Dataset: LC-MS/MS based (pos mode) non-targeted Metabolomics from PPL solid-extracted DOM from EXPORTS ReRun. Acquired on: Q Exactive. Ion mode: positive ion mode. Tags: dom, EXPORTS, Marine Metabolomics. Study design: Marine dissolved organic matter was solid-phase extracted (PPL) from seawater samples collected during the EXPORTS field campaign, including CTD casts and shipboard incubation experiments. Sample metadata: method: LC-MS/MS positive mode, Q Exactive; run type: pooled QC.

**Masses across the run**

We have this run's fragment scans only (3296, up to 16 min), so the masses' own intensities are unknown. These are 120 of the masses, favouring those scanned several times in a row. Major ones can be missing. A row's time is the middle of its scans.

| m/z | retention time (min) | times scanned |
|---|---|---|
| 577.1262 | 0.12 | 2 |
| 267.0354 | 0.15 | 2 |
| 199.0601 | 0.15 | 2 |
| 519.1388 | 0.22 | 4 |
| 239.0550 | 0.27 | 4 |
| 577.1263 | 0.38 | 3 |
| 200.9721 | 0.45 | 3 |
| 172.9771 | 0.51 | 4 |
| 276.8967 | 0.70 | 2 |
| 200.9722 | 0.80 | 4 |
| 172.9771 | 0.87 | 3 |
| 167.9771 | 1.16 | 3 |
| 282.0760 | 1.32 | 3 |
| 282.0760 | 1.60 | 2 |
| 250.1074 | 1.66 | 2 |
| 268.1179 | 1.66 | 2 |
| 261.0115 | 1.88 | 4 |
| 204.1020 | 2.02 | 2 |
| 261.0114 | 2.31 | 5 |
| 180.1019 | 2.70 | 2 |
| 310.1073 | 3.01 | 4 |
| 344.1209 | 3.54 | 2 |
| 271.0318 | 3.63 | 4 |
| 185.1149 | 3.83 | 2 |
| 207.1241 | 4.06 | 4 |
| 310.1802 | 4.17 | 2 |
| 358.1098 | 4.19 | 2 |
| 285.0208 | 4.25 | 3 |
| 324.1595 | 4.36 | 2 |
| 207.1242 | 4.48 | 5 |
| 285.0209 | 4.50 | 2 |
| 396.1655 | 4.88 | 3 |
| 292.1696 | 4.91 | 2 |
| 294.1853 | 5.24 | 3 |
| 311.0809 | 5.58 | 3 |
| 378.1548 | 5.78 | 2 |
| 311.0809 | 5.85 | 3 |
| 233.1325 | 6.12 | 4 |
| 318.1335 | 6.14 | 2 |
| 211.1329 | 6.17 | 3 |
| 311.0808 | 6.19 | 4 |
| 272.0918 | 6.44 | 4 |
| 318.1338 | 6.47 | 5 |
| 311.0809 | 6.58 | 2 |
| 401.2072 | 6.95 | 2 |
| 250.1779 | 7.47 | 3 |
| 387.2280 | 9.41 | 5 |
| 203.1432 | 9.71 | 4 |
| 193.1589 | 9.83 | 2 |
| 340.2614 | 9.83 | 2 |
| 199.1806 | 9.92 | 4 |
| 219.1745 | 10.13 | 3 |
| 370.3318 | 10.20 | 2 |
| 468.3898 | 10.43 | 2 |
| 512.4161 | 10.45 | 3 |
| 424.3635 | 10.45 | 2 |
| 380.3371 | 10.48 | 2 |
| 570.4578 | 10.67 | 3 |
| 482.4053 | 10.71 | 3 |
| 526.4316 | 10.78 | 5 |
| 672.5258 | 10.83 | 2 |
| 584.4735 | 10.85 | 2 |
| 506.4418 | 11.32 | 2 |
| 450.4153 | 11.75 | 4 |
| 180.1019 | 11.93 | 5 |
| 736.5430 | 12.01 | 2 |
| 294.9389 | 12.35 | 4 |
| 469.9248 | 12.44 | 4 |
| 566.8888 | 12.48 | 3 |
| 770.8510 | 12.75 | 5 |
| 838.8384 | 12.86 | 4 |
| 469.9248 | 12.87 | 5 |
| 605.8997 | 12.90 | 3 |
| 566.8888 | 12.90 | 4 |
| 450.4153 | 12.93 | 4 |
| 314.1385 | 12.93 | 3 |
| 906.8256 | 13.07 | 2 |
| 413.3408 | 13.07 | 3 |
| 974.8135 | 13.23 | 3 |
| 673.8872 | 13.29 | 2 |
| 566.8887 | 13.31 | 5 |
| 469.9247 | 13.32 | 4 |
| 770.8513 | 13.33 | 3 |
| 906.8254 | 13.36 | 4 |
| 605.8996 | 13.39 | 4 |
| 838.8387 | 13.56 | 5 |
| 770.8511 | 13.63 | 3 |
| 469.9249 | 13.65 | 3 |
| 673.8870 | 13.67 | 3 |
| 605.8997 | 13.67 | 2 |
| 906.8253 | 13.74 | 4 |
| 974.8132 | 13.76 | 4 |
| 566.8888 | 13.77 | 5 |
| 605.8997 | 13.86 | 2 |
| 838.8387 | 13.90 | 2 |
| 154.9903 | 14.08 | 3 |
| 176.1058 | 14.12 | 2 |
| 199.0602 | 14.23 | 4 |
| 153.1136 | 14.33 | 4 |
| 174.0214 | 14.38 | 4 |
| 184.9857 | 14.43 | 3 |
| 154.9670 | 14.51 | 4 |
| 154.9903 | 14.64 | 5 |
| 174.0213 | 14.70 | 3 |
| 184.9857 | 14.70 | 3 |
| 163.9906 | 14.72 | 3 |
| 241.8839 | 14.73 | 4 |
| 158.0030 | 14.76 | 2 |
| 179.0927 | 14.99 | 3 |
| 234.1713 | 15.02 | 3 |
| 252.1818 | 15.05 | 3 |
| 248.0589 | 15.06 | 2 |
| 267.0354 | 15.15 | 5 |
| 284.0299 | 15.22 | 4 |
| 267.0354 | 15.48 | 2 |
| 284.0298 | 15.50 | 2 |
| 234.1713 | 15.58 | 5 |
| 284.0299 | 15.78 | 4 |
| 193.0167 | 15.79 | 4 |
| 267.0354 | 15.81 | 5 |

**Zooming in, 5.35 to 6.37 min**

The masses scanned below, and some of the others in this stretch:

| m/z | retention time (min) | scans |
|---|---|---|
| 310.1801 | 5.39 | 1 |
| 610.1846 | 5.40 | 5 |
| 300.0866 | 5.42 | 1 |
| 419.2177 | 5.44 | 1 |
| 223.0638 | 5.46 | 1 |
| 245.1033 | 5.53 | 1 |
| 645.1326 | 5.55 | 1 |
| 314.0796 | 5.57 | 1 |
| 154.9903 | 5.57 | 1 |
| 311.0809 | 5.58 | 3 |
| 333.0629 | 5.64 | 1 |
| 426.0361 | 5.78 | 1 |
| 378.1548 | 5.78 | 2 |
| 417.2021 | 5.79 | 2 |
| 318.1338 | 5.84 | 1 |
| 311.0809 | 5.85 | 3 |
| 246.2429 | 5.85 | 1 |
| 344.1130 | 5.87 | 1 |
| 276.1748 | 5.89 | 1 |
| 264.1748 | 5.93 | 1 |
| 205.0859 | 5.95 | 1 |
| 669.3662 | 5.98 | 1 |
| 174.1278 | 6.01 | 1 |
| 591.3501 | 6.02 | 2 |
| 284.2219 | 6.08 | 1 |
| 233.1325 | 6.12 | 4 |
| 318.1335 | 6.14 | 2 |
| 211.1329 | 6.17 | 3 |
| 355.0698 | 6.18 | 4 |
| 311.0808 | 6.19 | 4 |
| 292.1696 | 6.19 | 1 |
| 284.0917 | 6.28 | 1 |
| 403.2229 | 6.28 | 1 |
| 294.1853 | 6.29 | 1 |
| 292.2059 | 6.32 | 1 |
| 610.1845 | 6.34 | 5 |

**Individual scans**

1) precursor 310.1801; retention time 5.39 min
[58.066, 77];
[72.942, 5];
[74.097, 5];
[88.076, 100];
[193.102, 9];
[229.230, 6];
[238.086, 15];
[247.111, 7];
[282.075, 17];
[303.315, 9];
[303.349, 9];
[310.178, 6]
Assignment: Tentative composition C20H24NO2+. Confidence 0.68.
Peak formulas, by exact mass:
- 58.066 C3H8N+
- 74.097 C4H12N+
- 88.076 C4H10NO+
- 193.102 C15H13+
- 238.086 C15H12NO2+ (C5H12 lost)
- 310.178 precursor

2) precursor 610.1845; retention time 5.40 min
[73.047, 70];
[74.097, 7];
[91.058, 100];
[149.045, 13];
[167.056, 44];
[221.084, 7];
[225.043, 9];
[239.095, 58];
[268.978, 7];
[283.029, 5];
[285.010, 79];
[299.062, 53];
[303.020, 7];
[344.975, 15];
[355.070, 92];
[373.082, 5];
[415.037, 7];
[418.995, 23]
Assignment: Reads as siloxane background ion. Confidence 0.95.

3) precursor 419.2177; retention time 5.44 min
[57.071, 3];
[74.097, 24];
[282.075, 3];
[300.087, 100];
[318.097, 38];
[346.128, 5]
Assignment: Ranked ion formulas (unconfirmed): C22H31N2O6+ 0.20. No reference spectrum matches.

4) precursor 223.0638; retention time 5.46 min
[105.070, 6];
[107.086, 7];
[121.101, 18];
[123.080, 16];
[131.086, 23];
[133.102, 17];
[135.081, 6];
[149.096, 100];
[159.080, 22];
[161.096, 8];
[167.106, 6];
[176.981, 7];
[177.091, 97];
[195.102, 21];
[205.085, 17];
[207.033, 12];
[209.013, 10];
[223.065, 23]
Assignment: No confident formula. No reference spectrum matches.

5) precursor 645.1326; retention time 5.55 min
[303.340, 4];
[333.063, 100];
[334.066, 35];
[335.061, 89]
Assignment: Ranked ion formulas (unconfirmed): C30H26N2NaO13+ 0.26. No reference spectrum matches.

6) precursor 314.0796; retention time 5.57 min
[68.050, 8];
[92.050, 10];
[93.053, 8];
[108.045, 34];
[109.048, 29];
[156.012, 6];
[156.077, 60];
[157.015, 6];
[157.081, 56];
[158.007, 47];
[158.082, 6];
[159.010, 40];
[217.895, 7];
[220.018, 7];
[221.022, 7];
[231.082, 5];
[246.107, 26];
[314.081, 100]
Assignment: No confident formula. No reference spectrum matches.

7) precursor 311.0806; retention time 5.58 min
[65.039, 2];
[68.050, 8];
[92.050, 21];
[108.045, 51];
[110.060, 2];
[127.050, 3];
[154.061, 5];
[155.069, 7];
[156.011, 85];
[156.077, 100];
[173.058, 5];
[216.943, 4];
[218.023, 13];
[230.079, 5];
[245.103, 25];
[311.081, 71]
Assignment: [M+H]+, C12H14N4O4S, COc1cc(NS(=O)(=O)c2ccc(N)cc2)nc(OC)n1, Sulfadimethoxine [level 2] Ambiguous: Sulfadoxine (COc1ncnc(NS(=O)(=O)c2ccc(N)cc2)c1OC) fits too. (Benzenoids > Benzene and substituted derivatives).
Peak formulas, by exact mass:
- 65.039 C5H5+
- 68.050 C4H6N+
- 92.050 C6H6N+
- 108.045 C6H6NO+
- 110.060 C6H8NO+
- 127.050 C5H7N2O2+
- 154.061 C6H8N3O2+
- 156.011 C6H6NO2S+
- 156.077 C6H10N3O2+
- 218.023 C6H8N3O4S+ (C6H7N lost)
- 245.103 C12H13N4O2+ (H2O2S lost)
- 311.081 precursor

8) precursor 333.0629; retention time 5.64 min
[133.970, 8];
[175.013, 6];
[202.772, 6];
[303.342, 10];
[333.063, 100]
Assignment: Elutes with scan 7, and the two masses fit one molecule, C12H14N4O4S, as [M+H]+ there and [M+Na]+ here. That would make the ion C12H14N4NaO4S+.

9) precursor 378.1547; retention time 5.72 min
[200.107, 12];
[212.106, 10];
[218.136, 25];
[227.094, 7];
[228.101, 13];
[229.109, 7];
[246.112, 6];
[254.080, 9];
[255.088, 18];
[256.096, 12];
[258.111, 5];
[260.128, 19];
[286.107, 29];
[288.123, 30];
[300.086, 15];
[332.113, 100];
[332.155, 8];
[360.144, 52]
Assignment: Likely formula C19H23NO7 ([M+H]+, ion C19H24NO7+).

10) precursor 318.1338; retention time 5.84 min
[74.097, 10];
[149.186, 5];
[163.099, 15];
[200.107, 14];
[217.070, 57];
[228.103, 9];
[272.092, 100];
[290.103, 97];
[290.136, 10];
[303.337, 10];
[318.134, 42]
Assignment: Likely formula C17H19NO5 ([M+H]+, ion C17H20NO5+). Confidence 0.83.
Peak formulas, by exact mass:
- 74.097 C4H12N+
- 163.099 C10H13NO+•
- 200.107 C13H14NO+
- 228.103 C14H14NO2+ (C3H6O3 lost)
- 272.092 C15H14NO4+ (C2H6O lost)
- 290.103 C15H16NO5+ (C2H4 lost)
- 318.134 precursor

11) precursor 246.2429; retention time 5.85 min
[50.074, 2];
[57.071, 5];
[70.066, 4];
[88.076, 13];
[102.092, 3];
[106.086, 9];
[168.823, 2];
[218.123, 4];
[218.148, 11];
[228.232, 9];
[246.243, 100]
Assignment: Composition C14H32NO2+; not identified further. Confidence 1.00.
Peak formulas, by exact mass:
- 57.071 C4H9+
- 228.232 C14H30NO+ (H2O lost)
- 246.243 precursor

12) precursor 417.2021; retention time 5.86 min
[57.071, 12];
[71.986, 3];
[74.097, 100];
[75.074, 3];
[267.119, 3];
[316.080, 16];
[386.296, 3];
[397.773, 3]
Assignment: No confident formula. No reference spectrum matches.

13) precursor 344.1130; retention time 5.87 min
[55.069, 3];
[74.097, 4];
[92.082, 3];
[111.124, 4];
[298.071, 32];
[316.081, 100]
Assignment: Likely formula C18H17NO6 ([M+H]+, ion C18H18NO6+). Confidence 0.74.
Peak formulas, by exact mass:
- 298.071 C16H12NO5+ (C2H6O lost)
- 316.081 C16H14NO6+ (C2H4 lost)

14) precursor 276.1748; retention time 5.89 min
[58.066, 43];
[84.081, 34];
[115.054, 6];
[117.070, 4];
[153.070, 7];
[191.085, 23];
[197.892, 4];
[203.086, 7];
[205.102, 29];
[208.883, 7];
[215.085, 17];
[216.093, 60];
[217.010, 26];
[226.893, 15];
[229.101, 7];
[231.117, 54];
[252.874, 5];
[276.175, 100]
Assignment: [M+H]+ of C20H21N, probably cyclobenzaprine, CN(C)CCC=C1c2ccccc2C=Cc2ccccc21. Confidence 0.75. Likely class: Dibenzocycloheptenes.
Peak formulas, by exact mass:
- 58.066 C3H8N+ dimethyliminium
- 84.081 C5H10N+
- 115.054 C9H7+
- 117.070 C9H9+
- 153.070 C12H9+
- 191.085 C15H11+ (C5H11N lost)
- 203.086 C16H11+ (piece *C=C1c2ccccc2C=Cc2ccccc21)
- 205.102 C16H13+ (piece *C=C1c2ccccc2C=Cc2ccccc21)
- 216.093 C17H12+•
- 231.117 C18H15+ (C2H7N lost)
- 276.175 precursor
Chance of each structure for C20H21N [M+H]+:
- cyclobenzaprine, CN(C)CCC=C1c2ccccc2C=Cc2ccccc21 (75%)
- something else (25%)

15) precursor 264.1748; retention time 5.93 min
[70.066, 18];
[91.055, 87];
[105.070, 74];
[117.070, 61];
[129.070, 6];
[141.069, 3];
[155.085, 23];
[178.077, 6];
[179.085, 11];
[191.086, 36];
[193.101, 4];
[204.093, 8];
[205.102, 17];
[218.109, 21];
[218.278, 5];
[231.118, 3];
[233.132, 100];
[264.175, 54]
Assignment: [M+H]+ of C19H21N, probably Nortriptyline, CNCCC=C1c2ccccc2CCc2ccccc21. Confidence 0.75. Likely class: Dibenzocycloheptenes.
Peak formulas, by exact mass:
- 70.066 C4H8N+
- 91.055 C7H7+ benzyl/tropylium
- 105.070 C8H9+
- 117.070 C9H9+
- 129.070 C10H9+
- 155.085 C12H11+
- 179.085 C14H11+ (C5H11N lost)
- 191.086 C15H11+ (C4H11N lost)
- 205.102 C16H13+ (piece *C=C1c2ccccc2CCc2ccccc21)
- 218.109 C17H14+•
- 233.132 C18H17+ (CH5N lost)
- 264.175 precursor
Chance of each structure for C19H21N [M+H]+:
- Nortriptyline, CNCCC=C1c2ccccc2CCc2ccccc21 (75%)
- something else (25%)

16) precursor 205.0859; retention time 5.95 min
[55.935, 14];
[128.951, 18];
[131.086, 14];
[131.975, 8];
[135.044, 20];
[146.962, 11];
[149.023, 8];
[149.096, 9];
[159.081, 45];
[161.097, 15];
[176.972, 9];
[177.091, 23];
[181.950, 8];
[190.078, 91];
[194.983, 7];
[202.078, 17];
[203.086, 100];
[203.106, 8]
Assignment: Tentative composition C12H13O3+.

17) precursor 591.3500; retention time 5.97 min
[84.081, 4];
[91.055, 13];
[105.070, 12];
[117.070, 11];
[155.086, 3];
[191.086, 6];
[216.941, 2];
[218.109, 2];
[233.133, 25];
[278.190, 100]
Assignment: Ranked ion formulas (unconfirmed): C28H51N2O11+ 0.22; C29H55N2O6S2+ 0.13. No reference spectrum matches.

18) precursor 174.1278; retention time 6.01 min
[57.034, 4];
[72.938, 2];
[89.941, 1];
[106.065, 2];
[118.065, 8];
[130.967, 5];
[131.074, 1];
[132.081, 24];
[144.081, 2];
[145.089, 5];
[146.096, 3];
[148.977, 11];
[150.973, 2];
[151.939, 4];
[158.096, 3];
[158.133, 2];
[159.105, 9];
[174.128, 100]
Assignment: [M+H]+ of C12H15N, probably 2,2,4-Trimethyl-1,2-dihydroquinoline, CC1=CC(C)(C)Nc2ccccc21. Confidence 0.77.
Peak formulas, by exact mass:
- 106.065 C7H8N+ (C5H8 lost)
- 118.065 C8H8N+ (C4H8 lost)
- 132.081 C9H10N+ (C3H6 lost)
- 144.081 C10H10N+ (C2H6 lost)
- 145.089 C10H11N+•
- 146.096 C10H12N+ (C2H4 lost)
- 158.096 C11H12N+ (CH4 lost)
- 159.105 C11H13N+•
- 174.128 precursor
Chance of each structure for C12H15N [M+H]+:
- 2,2,4-Trimethyl-1,2-dihydroquinoline, CC1=CC(C)(C)Nc2ccccc21 (77%)
- something else (23%)

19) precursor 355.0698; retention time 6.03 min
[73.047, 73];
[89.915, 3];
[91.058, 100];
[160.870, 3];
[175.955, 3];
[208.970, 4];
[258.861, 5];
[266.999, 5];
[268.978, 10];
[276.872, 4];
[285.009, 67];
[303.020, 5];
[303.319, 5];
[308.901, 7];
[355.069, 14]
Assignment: Reads as siloxane background ion. Confidence 0.95.

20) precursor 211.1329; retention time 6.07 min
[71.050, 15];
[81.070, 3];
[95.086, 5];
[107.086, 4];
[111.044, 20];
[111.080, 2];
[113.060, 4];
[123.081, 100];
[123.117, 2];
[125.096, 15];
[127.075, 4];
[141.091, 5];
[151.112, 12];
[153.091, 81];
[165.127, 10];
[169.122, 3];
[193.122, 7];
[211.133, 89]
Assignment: Composition C12H19O3+; not identified further. Confidence 1.00.
Peak formulas, by exact mass:
- 71.050 C4H7O+
- 95.086 C7H11+
- 107.086 C8H11+
- 111.044 C6H7O2+
- 113.060 C6H9O2+ (C6H10O lost)
- 123.081 C8H11O+ (C4H8O2 lost)
- 125.096 C8H13O+ (C4H6O2 lost)
- 141.091 C8H13O2+ (C4H6O lost)
- 151.112 C10H15O+ (C2H4O2 lost)
- 153.091 C9H13O2+ (C3H6O lost)
- 165.127 C11H17O+ (CH2O2 lost)
- 193.122 C12H17O2+ (H2O lost)
- 211.133 precursor

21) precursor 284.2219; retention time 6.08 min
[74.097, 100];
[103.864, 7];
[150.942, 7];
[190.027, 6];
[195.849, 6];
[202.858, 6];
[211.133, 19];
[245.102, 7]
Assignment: Tentative composition C16H30NO3+. Confidence 0.81.
Peak formulas, by exact mass:
- 74.097 C4H12N+

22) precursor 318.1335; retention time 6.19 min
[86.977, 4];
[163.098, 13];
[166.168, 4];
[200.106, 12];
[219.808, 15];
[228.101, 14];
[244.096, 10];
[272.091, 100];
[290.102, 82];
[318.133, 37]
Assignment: Losses from the precursor: C2H4 to 290.102, C2H6O to 272.091. No confident formula. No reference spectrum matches.

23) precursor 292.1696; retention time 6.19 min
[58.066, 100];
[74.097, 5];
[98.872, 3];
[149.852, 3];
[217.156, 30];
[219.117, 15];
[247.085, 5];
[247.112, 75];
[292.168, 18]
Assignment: [M+H]+ of C20H21NO; best candidate, uncertain: Cotriptyline, CN(C)CC(=O)C=C1c2ccccc2CCc2ccccc21. Confidence 0.51. Likely class: Dibenzocycloheptenes.
Peak formulas, by exact mass:
- 58.066 C3H8N+
- 74.097 C4H12N+
- 219.117 C17H15+ (C3H7NO lost)
- 247.112 C18H15O+ (C2H7N lost)
- 292.168 precursor
Chance of each structure for C20H21NO [M+H]+:
- Cotriptyline, CN(C)CC(=O)C=C1c2ccccc2CCc2ccccc21 (51%)
- 2-(2,5-diphenylfuran-3-yl)-N,N-dimethylethanamine, CN(C)CCc1cc(-c2ccccc2)oc1-c1ccccc1 (24%)
- something else (25%)

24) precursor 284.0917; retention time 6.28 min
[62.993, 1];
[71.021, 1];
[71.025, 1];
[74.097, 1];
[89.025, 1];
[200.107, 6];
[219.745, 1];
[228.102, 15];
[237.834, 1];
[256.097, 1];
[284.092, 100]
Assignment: Tentative composition C16H14NO4+. Confidence 0.56.
Peak formulas, by exact mass:
- 200.107 C13H14NO+ (C3O3 lost)
- 228.102 C14H14NO2+ (C2O2 lost)
- 256.097 C15H14NO3+ (CO lost)
- 284.092 precursor

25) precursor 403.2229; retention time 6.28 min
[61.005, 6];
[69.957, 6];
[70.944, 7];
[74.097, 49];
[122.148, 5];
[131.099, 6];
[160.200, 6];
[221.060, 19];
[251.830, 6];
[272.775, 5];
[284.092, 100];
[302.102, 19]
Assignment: Tentative composition C22H31N2O5+. Much of the strong signal is not assigned to this ion.

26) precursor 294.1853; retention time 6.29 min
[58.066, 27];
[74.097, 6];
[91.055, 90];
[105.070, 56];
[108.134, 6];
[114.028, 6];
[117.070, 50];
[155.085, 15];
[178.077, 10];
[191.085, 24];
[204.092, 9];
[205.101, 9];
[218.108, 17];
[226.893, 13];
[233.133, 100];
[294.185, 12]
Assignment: [M+H]+ of C20H23NO, probably Amitriptylinoxide, C[N+](C)([O-])CCC=C1c2ccccc2CCc2ccccc21. Confidence 0.81. Likely class: Dibenzocycloheptenes.
Peak formulas, by exact mass:
- 58.066 C3H8N+ dimethyliminium
- 74.097 C4H12N+
- 91.055 C7H7+ benzyl/tropylium
- 105.070 C8H9+
- 117.070 C9H9+
- 155.085 C12H11+
- 191.085 C15H11+
- 205.101 C16H13+ (piece *C=C1c2ccccc2CCc2ccccc21)
- 233.133 C18H17+ (piece *CCC=C1c2ccccc2CCc2ccccc21)
- 294.185 precursor
Chance of each structure for C20H23NO [M+H]+:
- Amitriptylinoxide, C[N+](C)([O-])CCC=C1c2ccccc2CCc2ccccc21 (81%)
- something else (19%)

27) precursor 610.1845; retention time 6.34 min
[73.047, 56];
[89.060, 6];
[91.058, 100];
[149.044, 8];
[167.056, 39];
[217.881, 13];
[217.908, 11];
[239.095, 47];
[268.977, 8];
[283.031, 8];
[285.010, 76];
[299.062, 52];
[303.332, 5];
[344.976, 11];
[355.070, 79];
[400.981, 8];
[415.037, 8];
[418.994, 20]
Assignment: Reads as siloxane background ion. Confidence 0.95.

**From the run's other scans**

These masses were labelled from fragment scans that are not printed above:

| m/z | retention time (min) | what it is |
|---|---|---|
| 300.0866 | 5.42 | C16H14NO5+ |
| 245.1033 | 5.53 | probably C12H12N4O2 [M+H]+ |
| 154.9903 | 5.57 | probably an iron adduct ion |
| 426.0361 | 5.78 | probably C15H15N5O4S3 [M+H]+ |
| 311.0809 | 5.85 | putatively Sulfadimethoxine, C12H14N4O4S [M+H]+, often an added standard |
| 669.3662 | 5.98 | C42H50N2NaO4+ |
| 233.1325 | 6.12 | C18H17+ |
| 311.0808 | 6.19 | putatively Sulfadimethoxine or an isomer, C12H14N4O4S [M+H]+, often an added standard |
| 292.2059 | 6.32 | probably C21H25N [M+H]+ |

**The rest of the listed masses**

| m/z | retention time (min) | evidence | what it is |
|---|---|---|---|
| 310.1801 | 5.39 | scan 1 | tentatively C20H24NO2+ |
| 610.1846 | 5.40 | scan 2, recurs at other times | probably a siloxane background ion (perhaps background, or a peak's tail) |
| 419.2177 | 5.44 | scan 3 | no label |
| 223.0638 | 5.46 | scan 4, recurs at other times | no label (perhaps background, or a peak's tail) |
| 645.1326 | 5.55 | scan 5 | no label |
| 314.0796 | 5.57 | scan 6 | no label |
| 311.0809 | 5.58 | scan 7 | putatively Sulfadimethoxine or an isomer, C12H14N4O4S [M+H]+, often an added standard |
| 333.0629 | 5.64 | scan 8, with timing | probably [M+Na]+ of the molecule that gives 311.0809 (putatively Sulfadimethoxine or an isomer), often an added standard |
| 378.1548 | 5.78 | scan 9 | probably C19H23NO7 [M+H]+ |
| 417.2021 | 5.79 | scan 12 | no label |
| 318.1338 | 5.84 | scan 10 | probably C17H19NO5 [M+H]+ |
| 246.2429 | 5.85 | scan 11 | C14H32NO2+ |
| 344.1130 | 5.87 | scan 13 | probably C18H17NO6 [M+H]+ |
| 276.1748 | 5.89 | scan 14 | likely cyclobenzaprine, C20H21N [M+H]+ |
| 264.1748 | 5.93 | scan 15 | likely Nortriptyline, C19H21N [M+H]+ |
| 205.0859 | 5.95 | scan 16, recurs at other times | tentatively C12H13O3+ (perhaps background, or a peak's tail) |
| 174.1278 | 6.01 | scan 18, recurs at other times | likely 2,2,4-Trimethyl-1,2-dihydroquinoline, C12H15N [M+H]+, usually a lab contaminant (perhaps background, or a peak's tail) |
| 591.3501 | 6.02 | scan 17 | no label |
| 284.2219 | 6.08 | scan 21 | tentatively C16H30NO3+ |
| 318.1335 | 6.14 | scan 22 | no label |
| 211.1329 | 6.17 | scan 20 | C12H19O3+ |
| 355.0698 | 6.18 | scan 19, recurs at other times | probably a siloxane background ion (perhaps background, or a peak's tail) |
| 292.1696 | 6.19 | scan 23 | tentatively Cotriptyline, C20H21NO [M+H]+ |
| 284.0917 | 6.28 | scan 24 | tentatively C16H14NO4+ |
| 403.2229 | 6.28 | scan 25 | tentatively C22H31N2O5+ (the spectrum may be mixed) |
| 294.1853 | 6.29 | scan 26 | likely Amitriptylinoxide, C20H23NO [M+H]+ |
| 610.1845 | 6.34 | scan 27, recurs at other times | probably a siloxane background ion (perhaps background, or a peak's tail) |

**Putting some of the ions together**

- At 5.58 min, 2 masses probably come from one molecule, putatively Sulfadimethoxine or an isomer (C12H14N4O4S), often an added standard: 311.0809 [M+H]+ and 333.0629 [M+Na]+.